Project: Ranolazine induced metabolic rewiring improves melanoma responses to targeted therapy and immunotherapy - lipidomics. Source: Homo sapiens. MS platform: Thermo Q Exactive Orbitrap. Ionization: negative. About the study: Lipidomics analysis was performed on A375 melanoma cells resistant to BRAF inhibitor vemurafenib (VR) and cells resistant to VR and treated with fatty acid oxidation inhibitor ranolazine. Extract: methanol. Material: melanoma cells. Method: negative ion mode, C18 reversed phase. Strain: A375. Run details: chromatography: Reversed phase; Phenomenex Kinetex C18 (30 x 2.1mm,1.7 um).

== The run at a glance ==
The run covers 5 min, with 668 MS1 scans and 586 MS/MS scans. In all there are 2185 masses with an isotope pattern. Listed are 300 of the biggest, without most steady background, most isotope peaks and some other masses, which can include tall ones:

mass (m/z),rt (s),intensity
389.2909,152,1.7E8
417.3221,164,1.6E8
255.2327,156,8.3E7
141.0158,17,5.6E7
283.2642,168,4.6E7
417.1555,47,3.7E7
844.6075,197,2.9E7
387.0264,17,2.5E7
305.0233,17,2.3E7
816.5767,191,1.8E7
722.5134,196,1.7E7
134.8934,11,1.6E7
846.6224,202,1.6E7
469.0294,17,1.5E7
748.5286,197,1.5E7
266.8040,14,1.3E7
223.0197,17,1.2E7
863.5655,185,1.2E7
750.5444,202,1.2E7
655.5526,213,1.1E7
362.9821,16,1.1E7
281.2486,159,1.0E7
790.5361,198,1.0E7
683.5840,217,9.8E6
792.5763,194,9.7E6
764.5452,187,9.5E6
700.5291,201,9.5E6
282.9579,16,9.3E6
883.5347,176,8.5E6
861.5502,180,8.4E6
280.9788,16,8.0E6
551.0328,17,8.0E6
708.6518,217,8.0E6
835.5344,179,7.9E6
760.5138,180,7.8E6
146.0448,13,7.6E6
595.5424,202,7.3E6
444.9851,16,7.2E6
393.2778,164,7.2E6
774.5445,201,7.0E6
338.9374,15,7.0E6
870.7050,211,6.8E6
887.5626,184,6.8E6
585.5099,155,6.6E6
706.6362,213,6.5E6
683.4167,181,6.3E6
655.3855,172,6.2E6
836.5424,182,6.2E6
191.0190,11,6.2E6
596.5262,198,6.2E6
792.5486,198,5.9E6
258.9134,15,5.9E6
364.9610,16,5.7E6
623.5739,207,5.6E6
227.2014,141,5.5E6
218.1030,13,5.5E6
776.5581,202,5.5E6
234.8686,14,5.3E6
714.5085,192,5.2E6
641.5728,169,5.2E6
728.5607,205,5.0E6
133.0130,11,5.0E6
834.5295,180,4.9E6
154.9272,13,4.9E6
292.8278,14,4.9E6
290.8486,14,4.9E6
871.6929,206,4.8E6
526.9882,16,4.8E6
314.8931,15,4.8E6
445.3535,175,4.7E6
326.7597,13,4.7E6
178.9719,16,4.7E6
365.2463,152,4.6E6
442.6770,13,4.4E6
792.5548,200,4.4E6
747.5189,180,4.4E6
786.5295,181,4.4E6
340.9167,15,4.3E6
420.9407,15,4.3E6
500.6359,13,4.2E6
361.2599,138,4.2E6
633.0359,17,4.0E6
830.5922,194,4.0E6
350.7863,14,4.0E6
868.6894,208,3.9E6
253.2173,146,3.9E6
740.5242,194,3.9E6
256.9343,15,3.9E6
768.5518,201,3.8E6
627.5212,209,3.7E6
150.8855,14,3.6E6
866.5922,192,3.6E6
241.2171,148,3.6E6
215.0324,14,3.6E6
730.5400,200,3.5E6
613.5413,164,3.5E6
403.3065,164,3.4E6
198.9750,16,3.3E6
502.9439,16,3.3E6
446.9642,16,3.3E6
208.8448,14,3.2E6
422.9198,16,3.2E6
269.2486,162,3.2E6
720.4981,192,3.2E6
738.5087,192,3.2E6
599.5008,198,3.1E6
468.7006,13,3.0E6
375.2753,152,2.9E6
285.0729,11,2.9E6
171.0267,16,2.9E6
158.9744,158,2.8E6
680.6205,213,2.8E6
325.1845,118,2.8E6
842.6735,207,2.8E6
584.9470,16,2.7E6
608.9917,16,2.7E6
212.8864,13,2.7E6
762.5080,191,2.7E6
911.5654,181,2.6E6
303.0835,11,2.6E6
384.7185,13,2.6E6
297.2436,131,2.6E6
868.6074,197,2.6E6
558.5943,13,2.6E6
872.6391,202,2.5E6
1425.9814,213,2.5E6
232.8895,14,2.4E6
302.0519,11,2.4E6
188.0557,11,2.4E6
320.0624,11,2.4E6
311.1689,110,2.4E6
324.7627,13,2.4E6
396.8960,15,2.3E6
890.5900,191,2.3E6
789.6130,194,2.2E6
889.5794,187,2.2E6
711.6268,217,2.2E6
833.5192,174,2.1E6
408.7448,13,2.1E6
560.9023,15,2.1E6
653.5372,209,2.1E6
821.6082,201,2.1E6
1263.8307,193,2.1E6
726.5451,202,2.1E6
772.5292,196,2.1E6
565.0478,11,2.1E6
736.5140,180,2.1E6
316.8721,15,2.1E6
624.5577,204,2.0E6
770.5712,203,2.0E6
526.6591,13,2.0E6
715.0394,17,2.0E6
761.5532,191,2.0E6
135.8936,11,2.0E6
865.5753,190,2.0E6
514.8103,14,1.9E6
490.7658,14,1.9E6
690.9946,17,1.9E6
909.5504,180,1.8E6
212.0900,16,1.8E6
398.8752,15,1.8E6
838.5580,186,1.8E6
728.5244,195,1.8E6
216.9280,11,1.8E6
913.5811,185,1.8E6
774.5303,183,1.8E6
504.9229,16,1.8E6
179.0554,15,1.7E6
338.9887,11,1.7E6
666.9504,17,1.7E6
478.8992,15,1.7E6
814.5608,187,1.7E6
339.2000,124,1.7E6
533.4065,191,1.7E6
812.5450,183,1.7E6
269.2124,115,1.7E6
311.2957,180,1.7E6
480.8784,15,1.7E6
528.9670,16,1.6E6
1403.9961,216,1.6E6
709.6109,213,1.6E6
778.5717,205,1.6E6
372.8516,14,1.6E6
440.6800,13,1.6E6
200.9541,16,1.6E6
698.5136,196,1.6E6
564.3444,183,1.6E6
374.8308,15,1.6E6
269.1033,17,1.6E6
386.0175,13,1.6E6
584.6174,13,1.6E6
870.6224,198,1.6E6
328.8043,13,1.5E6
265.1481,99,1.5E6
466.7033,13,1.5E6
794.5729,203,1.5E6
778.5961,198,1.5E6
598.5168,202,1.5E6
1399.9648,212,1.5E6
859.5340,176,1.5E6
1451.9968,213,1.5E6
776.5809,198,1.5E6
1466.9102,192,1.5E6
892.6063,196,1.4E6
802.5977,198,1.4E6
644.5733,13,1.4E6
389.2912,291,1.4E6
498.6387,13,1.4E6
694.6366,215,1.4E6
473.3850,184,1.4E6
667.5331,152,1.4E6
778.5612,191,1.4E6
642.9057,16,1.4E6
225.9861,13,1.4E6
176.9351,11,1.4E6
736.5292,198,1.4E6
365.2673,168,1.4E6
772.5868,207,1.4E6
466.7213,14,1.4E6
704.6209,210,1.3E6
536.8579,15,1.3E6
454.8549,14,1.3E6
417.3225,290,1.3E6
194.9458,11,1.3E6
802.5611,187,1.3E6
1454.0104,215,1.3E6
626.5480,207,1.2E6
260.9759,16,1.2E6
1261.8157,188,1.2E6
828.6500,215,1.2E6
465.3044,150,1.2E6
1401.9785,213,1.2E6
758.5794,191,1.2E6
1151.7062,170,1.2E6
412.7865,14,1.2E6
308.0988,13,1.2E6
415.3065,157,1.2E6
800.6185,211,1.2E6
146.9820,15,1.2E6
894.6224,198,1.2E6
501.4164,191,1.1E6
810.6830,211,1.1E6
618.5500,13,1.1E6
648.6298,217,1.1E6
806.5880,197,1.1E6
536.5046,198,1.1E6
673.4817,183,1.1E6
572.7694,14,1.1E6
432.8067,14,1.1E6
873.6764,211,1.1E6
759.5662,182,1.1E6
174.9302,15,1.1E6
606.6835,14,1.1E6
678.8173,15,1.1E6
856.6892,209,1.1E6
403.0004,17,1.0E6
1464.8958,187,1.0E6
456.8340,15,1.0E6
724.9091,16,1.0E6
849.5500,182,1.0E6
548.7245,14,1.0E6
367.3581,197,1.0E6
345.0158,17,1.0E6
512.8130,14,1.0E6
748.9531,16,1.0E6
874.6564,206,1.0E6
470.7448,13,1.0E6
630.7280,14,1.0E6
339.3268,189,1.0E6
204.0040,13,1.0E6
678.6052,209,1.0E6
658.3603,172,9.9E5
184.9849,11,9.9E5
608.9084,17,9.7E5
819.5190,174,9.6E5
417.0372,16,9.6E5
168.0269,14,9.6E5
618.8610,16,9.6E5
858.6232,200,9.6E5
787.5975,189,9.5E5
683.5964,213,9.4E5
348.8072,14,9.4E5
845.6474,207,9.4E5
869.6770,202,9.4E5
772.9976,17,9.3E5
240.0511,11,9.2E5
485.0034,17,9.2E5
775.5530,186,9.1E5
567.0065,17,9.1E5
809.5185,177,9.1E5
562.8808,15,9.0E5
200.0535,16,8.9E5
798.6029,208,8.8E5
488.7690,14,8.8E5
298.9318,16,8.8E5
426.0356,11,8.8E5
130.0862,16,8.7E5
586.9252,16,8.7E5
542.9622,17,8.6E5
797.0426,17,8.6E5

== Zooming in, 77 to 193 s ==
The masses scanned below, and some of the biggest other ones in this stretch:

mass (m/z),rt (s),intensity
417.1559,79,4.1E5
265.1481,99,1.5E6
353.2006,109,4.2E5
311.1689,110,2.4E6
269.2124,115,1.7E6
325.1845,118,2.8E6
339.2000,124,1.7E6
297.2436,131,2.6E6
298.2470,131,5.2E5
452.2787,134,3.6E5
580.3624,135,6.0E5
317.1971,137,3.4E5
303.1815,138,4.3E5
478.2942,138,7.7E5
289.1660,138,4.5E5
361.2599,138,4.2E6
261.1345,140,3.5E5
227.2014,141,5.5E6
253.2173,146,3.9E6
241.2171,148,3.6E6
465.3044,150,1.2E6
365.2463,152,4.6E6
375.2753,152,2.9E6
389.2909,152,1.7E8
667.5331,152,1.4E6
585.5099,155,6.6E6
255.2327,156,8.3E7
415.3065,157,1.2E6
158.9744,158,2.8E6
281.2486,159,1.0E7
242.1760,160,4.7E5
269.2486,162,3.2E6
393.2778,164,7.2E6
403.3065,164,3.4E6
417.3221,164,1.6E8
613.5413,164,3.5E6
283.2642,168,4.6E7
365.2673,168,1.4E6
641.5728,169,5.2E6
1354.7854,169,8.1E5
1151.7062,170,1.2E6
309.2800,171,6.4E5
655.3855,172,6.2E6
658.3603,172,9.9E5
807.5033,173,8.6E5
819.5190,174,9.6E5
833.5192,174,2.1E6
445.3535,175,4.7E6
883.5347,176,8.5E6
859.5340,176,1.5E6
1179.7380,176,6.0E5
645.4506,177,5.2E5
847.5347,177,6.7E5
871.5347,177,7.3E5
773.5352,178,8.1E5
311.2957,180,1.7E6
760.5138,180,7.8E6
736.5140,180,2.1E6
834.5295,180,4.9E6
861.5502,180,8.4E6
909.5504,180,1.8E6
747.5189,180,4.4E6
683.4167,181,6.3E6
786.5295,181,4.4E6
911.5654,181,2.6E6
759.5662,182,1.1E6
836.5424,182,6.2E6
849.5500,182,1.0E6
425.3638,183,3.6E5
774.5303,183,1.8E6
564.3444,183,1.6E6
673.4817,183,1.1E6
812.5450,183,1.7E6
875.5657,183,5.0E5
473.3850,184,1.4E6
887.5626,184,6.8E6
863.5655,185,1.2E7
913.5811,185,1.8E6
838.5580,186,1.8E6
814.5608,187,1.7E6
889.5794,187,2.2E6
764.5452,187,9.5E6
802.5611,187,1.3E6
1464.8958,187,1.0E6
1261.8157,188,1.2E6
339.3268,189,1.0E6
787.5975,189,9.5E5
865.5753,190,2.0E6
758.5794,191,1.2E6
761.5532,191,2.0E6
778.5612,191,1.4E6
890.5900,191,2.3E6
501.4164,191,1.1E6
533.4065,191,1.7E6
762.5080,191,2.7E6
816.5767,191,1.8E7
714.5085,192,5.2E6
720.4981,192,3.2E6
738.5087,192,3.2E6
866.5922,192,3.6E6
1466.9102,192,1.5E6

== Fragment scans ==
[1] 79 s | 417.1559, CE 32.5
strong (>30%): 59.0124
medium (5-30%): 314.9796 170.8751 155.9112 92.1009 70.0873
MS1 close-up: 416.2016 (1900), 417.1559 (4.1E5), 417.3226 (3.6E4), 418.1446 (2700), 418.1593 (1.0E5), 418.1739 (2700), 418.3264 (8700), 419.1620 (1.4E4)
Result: C22H25O8-; most likely C22H26O8 as [M-H]-. No structure assigned.

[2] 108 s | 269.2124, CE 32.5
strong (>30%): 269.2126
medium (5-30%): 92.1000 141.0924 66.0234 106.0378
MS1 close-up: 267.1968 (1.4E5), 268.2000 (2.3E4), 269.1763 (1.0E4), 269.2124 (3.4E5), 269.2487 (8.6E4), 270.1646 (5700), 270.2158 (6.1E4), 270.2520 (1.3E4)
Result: Best ion formula, uncertain: C16H29O3-.

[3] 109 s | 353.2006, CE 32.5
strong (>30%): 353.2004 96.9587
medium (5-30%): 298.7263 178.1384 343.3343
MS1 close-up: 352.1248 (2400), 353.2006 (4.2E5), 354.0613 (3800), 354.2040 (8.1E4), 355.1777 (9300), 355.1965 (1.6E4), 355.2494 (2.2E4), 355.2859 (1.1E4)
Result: Best ion formula, uncertain: C16H33O6S-. This ion alone may not settle the call.

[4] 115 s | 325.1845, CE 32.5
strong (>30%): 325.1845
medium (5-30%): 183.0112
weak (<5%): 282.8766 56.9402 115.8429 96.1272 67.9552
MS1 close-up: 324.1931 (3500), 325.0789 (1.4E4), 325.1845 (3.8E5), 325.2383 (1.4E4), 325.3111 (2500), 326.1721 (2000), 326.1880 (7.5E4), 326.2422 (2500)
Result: The ion is C18H29O3S-. A better scan would help confirm this.

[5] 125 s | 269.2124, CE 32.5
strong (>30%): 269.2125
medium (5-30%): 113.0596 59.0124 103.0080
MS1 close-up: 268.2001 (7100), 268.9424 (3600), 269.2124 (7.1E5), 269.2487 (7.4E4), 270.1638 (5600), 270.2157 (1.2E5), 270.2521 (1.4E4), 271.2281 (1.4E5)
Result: Best ion formula, uncertain: C16H29O3-.

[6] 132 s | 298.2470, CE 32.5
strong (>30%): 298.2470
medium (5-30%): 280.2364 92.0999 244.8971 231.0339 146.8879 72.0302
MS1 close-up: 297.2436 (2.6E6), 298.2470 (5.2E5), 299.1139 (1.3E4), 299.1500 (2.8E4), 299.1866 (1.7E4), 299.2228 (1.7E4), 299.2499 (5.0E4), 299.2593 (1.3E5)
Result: The ion is C18H33O3-. What was isolated is the M+1 isotope of that ion.

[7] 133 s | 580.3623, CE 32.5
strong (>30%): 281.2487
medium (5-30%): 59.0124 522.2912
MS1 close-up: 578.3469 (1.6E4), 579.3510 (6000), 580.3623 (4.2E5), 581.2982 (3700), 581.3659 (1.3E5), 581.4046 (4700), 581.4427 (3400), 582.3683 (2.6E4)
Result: The ion is C28H55NO9P-. (p = 0.92). Class: Glycerophospholipids.
Fragment ions:
281.2487 C18H33O2-

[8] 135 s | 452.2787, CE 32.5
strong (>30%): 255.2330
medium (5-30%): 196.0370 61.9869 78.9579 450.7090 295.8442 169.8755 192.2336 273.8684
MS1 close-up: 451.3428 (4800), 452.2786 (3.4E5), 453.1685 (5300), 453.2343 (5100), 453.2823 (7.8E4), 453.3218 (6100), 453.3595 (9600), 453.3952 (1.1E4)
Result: Lipid: LPE 16:0 (C21H44NO7P, [M-H]-).
Fragment ions:
255.2330 C16H31O2-
196.0370 C5H11NO5P-

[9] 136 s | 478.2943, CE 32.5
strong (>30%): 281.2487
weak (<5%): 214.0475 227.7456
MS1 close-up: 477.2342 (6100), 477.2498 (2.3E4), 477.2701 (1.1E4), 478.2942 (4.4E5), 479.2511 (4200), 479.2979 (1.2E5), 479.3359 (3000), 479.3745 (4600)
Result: Lipid: LPE 18:1 (C23H46NO7P, [M-H]-). Double-bond position and branching are not determined.
Fragment ions:
281.2487 C18H33O2-
214.0475 C5H13NO6P-

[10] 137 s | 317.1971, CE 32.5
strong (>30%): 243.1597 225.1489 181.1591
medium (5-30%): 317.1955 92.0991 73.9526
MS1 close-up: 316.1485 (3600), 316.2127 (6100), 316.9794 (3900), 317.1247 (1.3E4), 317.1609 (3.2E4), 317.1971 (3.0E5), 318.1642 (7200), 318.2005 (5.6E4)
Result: The ion is C16H29O6-. (p = 1.00).
Fragment ions:
317.1955 C16H29O6- precursor
243.1597 C13H23O4-
225.1489 C13H21O3-
181.1591 C12H21O-

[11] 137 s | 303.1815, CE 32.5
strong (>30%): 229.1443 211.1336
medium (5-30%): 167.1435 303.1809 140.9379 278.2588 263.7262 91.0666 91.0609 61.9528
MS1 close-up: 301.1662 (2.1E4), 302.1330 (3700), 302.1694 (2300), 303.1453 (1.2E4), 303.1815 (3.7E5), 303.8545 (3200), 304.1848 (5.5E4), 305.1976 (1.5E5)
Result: The ion is C15H27O6-. (p = 1.00).
Fragment ions:
303.1809 C15H27O6- precursor
229.1443 C12H21O4-
211.1336 C12H19O3-
167.1435 C11H19O-

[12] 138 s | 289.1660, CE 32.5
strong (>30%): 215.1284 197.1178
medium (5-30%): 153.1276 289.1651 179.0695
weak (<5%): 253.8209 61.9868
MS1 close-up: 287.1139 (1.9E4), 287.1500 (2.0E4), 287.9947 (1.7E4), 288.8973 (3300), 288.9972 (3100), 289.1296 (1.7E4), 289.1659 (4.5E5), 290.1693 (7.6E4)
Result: The ion is C14H25O6-. (p = 1.00).
Fragment ions:
289.1651 C14H25O6- precursor
215.1284 C11H19O4-
197.1178 C11H17O3-
153.1276 C10H17O-

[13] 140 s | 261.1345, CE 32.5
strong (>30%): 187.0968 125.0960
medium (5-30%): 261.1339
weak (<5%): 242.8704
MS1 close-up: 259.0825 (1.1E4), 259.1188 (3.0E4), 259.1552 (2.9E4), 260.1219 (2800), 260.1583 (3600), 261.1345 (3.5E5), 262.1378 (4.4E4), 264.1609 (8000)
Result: The ion is C12H21O6-. (p = 0.98).
Fragment ions:
261.1339 C12H21O6- precursor
187.0968 C9H15O4-

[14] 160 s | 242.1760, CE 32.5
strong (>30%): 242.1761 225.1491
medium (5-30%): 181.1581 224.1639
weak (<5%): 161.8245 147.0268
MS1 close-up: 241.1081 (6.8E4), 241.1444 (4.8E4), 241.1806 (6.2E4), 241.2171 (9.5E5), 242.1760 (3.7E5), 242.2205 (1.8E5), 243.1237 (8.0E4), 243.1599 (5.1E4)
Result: Neutral losses: NH3 to 225.1491, H2O to 224.1639. No confident formula. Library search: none.

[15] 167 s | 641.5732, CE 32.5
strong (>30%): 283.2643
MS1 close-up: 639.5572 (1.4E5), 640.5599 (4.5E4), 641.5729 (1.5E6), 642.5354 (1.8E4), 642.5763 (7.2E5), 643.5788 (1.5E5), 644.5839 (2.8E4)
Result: The ion is C39H77O6-. (p = 0.90).
Fragment ions:
283.2643 C18H35O2-

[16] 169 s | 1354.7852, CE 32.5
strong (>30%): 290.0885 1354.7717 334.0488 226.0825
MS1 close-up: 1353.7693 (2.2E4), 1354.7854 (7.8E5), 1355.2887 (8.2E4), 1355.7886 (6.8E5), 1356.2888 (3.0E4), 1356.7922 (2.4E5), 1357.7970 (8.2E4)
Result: C65H116N3O26-; most likely C65H117N3O26 as [M-H]-. No structure assigned. (p = 0.74).
Fragment ions:
1354.7717 C65H116N3O26- precursor
290.0885 C11H16NO8-
226.0825 C9H12N3O4-

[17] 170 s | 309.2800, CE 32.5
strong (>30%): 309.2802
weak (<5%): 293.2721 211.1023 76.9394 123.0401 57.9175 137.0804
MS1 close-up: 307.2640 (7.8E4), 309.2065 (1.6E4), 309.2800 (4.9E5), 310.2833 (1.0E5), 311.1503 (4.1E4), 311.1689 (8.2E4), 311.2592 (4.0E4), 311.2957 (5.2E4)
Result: Best ion formula, uncertain: C20H37O2-.

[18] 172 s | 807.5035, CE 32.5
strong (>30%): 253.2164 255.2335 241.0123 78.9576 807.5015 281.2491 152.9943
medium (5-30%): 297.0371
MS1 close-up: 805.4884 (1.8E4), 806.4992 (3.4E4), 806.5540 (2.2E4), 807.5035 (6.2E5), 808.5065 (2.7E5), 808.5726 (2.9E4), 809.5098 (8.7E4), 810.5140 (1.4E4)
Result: PI 16:0_16:1, C41H77O13P, [M-H]-; phosphatidylinositol by its class-specific fragments.
Fragment ions:
807.5015 C41H76O13P- precursor
297.0371 C9H14O9P-
281.2491 C18H33O2-
255.2335 C16H31O2-
253.2164 C16H29O2-
241.0123 C6H10O8P-

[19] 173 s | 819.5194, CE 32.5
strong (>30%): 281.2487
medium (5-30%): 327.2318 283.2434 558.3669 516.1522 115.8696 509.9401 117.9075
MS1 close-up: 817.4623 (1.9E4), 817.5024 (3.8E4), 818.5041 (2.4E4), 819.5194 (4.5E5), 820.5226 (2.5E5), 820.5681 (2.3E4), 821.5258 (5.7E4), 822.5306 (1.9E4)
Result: C46H76O10P-; most likely C46H77O10P as [M-H]-. No structure assigned. (p = 0.97).
Fragment ions:
558.3669 C30H55O7P-•
327.2318 C22H31O2-
283.2434 C21H31-
281.2487 C18H33O2-

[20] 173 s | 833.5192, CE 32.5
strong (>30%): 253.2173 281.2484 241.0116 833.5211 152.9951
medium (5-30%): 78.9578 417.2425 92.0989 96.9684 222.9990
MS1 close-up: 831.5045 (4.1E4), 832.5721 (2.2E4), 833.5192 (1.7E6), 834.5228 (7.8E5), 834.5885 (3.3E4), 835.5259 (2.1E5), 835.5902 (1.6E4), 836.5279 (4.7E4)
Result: [M-H]- of PI 16:1_18:1, C43H79O13P (rule-based lipid annotation). Double-bond positions are not determined.
Fragment ions:
833.5211 C43H78O13P- precursor
417.2425 C28H33O3-
281.2484 C18H33O2-
253.2173 C16H29O2-
241.0116 C6H10O8P-
152.9951 C3H6O5P-

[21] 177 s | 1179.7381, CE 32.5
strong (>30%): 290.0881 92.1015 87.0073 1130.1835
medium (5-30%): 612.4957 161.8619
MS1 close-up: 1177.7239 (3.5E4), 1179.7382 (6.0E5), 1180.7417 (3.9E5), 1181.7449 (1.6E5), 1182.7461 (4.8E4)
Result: Tentatively GM3 d18:1/18:0, CCCCCCCCCCCCCC=CC(O)C(COC1OC(CO)C(OC2OC(CO)C(O)C(OC3(C(=O)O)CC(O)C(NC(C)=O)C(C(O)C(O)CO)O3)C2O)C(O)C1O)NC(=O)CCCCCCCCCCCCCCCCC or a related isomer (C59H108N2O21, [M-H]-). Some main peaks are unassigned, so the spectrum may be mixed.

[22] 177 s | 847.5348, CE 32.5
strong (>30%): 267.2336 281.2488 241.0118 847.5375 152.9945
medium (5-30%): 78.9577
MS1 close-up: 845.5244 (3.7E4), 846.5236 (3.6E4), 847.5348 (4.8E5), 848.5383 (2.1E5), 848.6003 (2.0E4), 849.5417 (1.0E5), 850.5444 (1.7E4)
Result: Lipid: PI 17:1_18:1 (C44H81O13P, [M-H]-).
Fragment ions:
847.5375 C44H80O13P- precursor
281.2488 C18H33O2-
267.2336 C17H31O2-
241.0118 C6H10O8P-

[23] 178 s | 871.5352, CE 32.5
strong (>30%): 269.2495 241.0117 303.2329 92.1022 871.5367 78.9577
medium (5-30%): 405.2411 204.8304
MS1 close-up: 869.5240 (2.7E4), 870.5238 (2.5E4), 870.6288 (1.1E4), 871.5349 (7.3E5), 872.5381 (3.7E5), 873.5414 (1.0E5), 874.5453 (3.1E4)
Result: [M-H]- of PI 17:0_20:4, C46H81O13P (rule-based lipid annotation).
Fragment ions:
871.5367 C46H80O13P- precursor
405.2411 C20H38O6P-
303.2329 C20H31O2-
241.0117 C6H10O8P-

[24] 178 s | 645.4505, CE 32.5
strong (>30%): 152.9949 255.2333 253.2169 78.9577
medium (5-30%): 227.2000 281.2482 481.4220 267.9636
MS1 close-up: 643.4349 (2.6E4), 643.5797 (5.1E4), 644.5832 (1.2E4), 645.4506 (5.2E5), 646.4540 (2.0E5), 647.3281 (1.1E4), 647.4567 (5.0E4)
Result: The fragments point to phosphatidic acid: PA 16:0_16:1, C35H67O8P, [M-H]-.
Fragment ions:
281.2482 C18H33O2-
255.2333 C16H31O2-
253.2169 C16H29O2-
152.9949 C3H6O5P-

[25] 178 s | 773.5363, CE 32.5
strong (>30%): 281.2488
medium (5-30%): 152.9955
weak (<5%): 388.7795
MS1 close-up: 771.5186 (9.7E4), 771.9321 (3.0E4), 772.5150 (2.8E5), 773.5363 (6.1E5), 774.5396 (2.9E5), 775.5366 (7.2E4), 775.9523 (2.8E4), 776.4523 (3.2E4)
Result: Fragments are those of a phosphatidylglycerol (or its isomer BMP). Mass fits PG 18:1_18:1, C42H79O10P, as [M-H]-.
Fragment ions:
281.2488 C18H33O2-
152.9955 C3H6O5P-

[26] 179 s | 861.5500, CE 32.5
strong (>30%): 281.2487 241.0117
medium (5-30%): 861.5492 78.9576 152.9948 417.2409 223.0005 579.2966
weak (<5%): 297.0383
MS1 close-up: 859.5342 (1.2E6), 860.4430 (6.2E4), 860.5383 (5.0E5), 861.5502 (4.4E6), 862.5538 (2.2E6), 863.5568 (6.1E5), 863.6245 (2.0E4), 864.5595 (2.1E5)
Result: The fragments point to phosphatidylinositol: PI 18:1_18:1, C45H83O13P, [M-H]-.
Fragment ions:
861.5492 C45H82O13P- precursor
417.2409 C21H38O6P-
297.0383 C9H14O9P-
281.2487 C18H33O2-
241.0117 C6H10O8P-
223.0005 C6H8O7P-
152.9948 C3H6O5P-

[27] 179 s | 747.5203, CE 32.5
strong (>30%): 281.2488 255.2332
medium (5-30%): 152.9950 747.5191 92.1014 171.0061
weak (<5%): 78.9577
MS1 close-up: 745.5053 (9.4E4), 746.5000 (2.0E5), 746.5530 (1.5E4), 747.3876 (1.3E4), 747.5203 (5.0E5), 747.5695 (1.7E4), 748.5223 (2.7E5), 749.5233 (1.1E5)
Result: The fragments point to phosphatidylglycerol (or its isomer BMP): PG 16:0_18:1, C40H77O10P, [M-H]-.
Fragment ions:
747.5191 C40H76O10P- precursor
281.2488 C18H33O2-
255.2332 C16H31O2-
171.0061 C3H8O6P-
152.9950 C3H6O5P-

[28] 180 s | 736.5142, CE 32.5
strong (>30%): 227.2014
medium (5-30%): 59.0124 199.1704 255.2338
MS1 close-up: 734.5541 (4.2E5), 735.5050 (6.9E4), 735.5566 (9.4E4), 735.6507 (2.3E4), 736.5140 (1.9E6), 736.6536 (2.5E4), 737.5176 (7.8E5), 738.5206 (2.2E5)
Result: [M+CH3COO]- of PC 14:0_14:0, C36H72NO8P (rule-based lipid annotation).
Fragment ions:
227.2014 C14H27O2-
199.1704 C12H23O2-

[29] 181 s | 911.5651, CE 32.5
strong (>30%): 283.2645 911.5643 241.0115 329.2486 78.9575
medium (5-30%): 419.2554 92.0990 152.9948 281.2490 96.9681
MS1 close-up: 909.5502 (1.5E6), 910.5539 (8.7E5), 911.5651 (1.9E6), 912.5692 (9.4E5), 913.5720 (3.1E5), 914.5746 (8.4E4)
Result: PI 18:0_22:5, C49H85O13P, [M-H]-; phosphatidylinositol by its class-specific fragments.
Fragment ions:
911.5643 C49H84O13P- precursor
419.2554 C21H40O6P-
329.2486 C22H33O2-
283.2645 C18H35O2-
281.2490 C18H33O2-
241.0115 C6H10O8P-
152.9948 C3H6O5P-

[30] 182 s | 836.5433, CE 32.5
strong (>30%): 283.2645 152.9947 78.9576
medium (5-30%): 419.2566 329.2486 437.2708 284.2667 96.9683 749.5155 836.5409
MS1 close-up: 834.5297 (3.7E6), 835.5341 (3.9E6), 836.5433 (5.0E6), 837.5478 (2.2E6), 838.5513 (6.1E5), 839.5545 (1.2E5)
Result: phosphatidylserine; PS 18:0_22:5; C46H80NO10P; [M-H]-.
Fragment ions:
836.5409 C46H79NO10P- precursor
419.2566 C21H40O6P-
329.2486 C22H33O2-
283.2645 C18H35O2-
152.9947 C3H6O5P-

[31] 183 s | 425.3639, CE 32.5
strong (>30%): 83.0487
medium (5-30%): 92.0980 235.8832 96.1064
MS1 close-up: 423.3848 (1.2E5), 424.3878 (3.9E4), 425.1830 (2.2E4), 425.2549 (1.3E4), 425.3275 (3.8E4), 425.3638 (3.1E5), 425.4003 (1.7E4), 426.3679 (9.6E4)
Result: Best ion formula, uncertain: C26H49O4-. A better scan would help confirm this. Some main peaks are unassigned, so the spectrum may be mixed.

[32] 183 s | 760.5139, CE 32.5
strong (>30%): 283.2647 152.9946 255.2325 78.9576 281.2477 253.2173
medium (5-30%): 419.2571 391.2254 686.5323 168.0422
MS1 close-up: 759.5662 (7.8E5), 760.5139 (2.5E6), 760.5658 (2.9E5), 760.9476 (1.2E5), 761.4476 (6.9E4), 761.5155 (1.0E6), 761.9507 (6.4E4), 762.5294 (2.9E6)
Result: Lipid: PS 34:1 (C40H76NO10P, [M-H]-).
Fragment ions:
419.2571 C21H40O6P-
391.2254 C19H36O6P-
283.2647 C18H35O2-
281.2477 C18H33O2-
255.2325 C16H31O2-
253.2173 C16H29O2-
168.0422 C4H11NO4P-

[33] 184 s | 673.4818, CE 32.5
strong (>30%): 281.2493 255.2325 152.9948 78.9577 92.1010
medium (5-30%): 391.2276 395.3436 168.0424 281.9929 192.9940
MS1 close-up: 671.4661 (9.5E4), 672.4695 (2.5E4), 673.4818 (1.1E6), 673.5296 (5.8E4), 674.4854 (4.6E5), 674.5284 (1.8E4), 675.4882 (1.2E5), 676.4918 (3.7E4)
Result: phosphatidic acid; PA 16:0_18:1; C37H71O8P; [M-H]-.
Fragment ions:
281.2493 C18H33O2-
255.2325 C16H31O2-
152.9948 C3H6O5P-

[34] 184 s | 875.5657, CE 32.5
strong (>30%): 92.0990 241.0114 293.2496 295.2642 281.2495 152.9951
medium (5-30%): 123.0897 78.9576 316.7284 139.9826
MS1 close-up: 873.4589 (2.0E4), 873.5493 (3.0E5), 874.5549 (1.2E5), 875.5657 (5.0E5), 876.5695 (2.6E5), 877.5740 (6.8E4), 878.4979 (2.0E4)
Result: phosphatidylinositol; PI 18:1_19:1; C46H85O13P; [M-H]-.
Fragment ions:
295.2642 C19H35O2-
241.0114 C6H10O8P-
152.9951 C3H6O5P-

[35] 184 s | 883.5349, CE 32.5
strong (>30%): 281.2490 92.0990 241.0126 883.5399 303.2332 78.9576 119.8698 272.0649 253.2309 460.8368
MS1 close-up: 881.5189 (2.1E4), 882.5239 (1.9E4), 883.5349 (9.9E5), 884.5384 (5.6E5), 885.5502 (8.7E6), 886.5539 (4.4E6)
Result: PI 18:1_20:4, C47H81O13P, [M-H]-; phosphatidylinositol by its class-specific fragments.
Fragment ions:
883.5399 C47H80O13P- precursor
303.2332 C20H31O2-
281.2490 C18H33O2-
241.0126 C6H10O8P-

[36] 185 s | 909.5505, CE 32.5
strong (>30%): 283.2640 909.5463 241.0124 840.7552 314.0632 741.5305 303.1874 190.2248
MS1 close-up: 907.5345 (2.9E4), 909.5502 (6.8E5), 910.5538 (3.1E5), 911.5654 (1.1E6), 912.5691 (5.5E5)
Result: Likely the lipid PI 40:6 (C49H83O13P, [M-H]-). (p = 0.74).
Fragment ions:
909.5463 C49H82O13P- precursor
741.5305 C45H73O8-
314.0632 C13H14O9-•
283.2640 C18H35O2-
241.0124 C6H10O8P-

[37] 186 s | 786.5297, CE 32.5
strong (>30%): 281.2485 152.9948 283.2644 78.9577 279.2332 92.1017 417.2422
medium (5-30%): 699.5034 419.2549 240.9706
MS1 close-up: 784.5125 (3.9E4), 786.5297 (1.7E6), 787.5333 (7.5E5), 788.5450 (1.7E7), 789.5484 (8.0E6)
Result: C42H77NO10P-; most likely C42H78NO10P as [M-H]-. No structure assigned. (p = 0.97).
Fragment ions:
417.2422 C28H33O3-
283.2644 C18H35O2-
281.2485 C18H33O2-
279.2332 C18H31O2-
152.9948 C3H6O5P-

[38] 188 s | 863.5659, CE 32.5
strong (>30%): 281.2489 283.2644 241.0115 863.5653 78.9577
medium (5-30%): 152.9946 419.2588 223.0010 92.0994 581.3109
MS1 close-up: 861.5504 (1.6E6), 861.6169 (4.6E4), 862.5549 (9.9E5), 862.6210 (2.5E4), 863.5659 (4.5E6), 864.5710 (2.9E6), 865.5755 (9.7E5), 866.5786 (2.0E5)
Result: [M-H]- of PI 18:0_18:1, C45H85O13P (rule-based lipid annotation).
Fragment ions:
863.5653 C45H84O13P- precursor
419.2588 C28H35O3-
283.2644 C18H35O2-
281.2489 C18H33O2-
241.0115 C6H10O8P-
223.0010 C6H8O7P-

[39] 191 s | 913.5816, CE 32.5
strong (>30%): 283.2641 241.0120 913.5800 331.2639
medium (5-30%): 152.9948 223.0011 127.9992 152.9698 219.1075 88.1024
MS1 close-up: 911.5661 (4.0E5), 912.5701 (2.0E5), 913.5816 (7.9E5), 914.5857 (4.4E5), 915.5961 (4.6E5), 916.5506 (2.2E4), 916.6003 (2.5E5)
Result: phosphatidylinositol; PI 18:0_22:4; C49H87O13P; [M-H]-.
Fragment ions:
913.5800 C49H86O13P- precursor
331.2639 C22H35O2-
283.2641 C18H35O2-
241.0120 C6H10O8P-
223.0011 C6H8O7P-
152.9948 C3H6O5P-

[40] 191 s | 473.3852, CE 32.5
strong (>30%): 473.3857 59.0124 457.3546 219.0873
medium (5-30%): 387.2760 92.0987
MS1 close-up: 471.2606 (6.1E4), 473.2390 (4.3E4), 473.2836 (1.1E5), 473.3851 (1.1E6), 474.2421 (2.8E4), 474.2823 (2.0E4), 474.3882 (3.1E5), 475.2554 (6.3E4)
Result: Best ion formula, uncertain: C27H53O6-. A better scan would help confirm this.

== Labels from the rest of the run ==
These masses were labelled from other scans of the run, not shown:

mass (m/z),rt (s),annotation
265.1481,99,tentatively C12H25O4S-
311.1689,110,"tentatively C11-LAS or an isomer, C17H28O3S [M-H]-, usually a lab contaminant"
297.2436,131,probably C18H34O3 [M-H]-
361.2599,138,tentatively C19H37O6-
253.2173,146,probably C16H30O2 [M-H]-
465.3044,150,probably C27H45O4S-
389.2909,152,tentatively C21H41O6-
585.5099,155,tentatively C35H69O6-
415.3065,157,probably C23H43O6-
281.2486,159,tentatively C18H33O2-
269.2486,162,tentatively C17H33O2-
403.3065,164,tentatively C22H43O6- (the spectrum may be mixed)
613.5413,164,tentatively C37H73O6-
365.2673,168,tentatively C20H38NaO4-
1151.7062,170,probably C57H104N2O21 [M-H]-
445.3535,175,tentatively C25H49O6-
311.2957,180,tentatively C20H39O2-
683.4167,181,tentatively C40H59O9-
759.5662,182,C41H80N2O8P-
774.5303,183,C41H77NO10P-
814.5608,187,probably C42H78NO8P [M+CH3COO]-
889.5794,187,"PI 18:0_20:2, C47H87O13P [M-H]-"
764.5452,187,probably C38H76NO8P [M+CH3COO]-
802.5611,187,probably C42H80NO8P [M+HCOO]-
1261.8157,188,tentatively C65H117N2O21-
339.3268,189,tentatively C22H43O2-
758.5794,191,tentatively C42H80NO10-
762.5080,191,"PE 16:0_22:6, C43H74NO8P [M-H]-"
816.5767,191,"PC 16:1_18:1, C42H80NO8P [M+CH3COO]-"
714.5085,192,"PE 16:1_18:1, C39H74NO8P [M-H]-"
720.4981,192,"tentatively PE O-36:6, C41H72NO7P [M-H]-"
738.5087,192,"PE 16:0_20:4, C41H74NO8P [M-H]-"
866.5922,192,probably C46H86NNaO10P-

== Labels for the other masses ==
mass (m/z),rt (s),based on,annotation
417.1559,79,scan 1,probably C22H26O8 [M-H]-
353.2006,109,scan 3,tentatively C16H33O6S-
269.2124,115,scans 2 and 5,tentatively C16H29O3-
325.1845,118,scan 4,probably C18H29O3S-
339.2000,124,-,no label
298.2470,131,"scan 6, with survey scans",probably an isotope peak of 297.2436
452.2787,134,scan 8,"LPE 16:0, C21H44NO7P [M-H]-"
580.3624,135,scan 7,C28H55NO9P-
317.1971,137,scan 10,C16H29O6-
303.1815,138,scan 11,C15H27O6-
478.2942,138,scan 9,"LPE 18:1, C23H46NO7P [M-H]-"
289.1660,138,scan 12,C14H25O6-
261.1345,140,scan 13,C12H21O6-
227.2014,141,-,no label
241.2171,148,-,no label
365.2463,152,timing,probably [M+Cl]- of the molecule that gives 389.2909 (tentatively C19H38O4)
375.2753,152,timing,probably [M+HCOO]- of the molecule that gives 389.2909 (tentatively C19H38O4)
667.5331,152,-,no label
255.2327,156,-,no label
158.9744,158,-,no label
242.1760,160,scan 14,no label
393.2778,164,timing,probably [M+Cl]- of the molecule that gives 403.3065 (tentatively C21H42O4)
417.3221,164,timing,probably [M+CH3COO]- of the molecule that gives 403.3065 (tentatively C21H42O4)
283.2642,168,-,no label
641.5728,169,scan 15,C39H77O6-
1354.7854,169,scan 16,probably C65H117N3O26 [M-H]-
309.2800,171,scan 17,tentatively C20H37O2-
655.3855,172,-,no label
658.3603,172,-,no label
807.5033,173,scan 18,"PI 16:0_16:1, C41H77O13P [M-H]-"
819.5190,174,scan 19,probably C46H77O10P [M-H]-
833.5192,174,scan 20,"PI 16:1_18:1, C43H79O13P [M-H]-"
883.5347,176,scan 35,"PI 18:1_20:4, C47H81O13P [M-H]-"
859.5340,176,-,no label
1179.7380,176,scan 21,"tentatively GM3 d18:1/18:0 or an isomer, C59H108N2O21 [M-H]- (the spectrum may be mixed)"
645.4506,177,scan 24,"PA 16:0_16:1, C35H67O8P [M-H]-"
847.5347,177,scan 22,"PI 17:1_18:1, C44H81O13P [M-H]-"
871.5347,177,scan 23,"PI 17:0_20:4, C46H81O13P [M-H]-"
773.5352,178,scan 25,"PG 18:1_18:1 or its isomer BMP, C42H79O10P [M-H]-"
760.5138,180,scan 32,"PS 34:1, C40H76NO10P [M-H]-"
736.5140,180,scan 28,"PC 14:0_14:0, C36H72NO8P [M+CH3COO]-"
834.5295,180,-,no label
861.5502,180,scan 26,"PI 18:1_18:1, C45H83O13P [M-H]-"
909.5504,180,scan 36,"likely PI 40:6, C49H83O13P [M-H]-"
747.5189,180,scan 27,"PG 16:0_18:1 or its isomer BMP, C40H77O10P [M-H]-"
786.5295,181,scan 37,probably C42H78NO10P [M-H]-
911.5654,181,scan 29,"PI 18:0_22:5, C49H85O13P [M-H]-"
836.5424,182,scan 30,"PS 18:0_22:5, C46H80NO10P [M-H]-"
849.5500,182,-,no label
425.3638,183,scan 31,tentatively C26H49O4- (the spectrum may be mixed)
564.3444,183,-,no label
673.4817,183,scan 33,"PA 16:0_18:1, C37H71O8P [M-H]-"
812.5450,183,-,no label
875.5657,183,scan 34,"PI 18:1_19:1, C46H85O13P [M-H]-"
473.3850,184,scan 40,tentatively C27H53O6-
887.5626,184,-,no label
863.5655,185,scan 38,"PI 18:0_18:1, C45H85O13P [M-H]-"
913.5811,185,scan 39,"PI 18:0_22:4, C49H87O13P [M-H]-"
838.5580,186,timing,probably [M-H+CH3COONa]- of the molecule that gives 802.5611 (C42H80NO8P)
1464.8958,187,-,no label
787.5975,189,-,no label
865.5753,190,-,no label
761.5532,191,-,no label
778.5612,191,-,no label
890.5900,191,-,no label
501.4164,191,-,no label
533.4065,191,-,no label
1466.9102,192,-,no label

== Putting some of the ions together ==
- At 152 s, 3 masses probably come from one molecule, C19H38O4: 389.2909 [M+CH3COO]-, 375.2753 [M+HCOO]- and 365.2463 [M+Cl]-.
- At 164 s, 3 masses probably come from one molecule, C21H42O4: 403.3065 [M+HCOO]-, 417.3221 [M+CH3COO]- and 393.2778 [M+Cl]-.
- At 187 s, 2 masses probably come from one molecule, C42H80NO8P: 802.5611 [M+HCOO]- and 838.5580 [M-H+CH3COONa]-.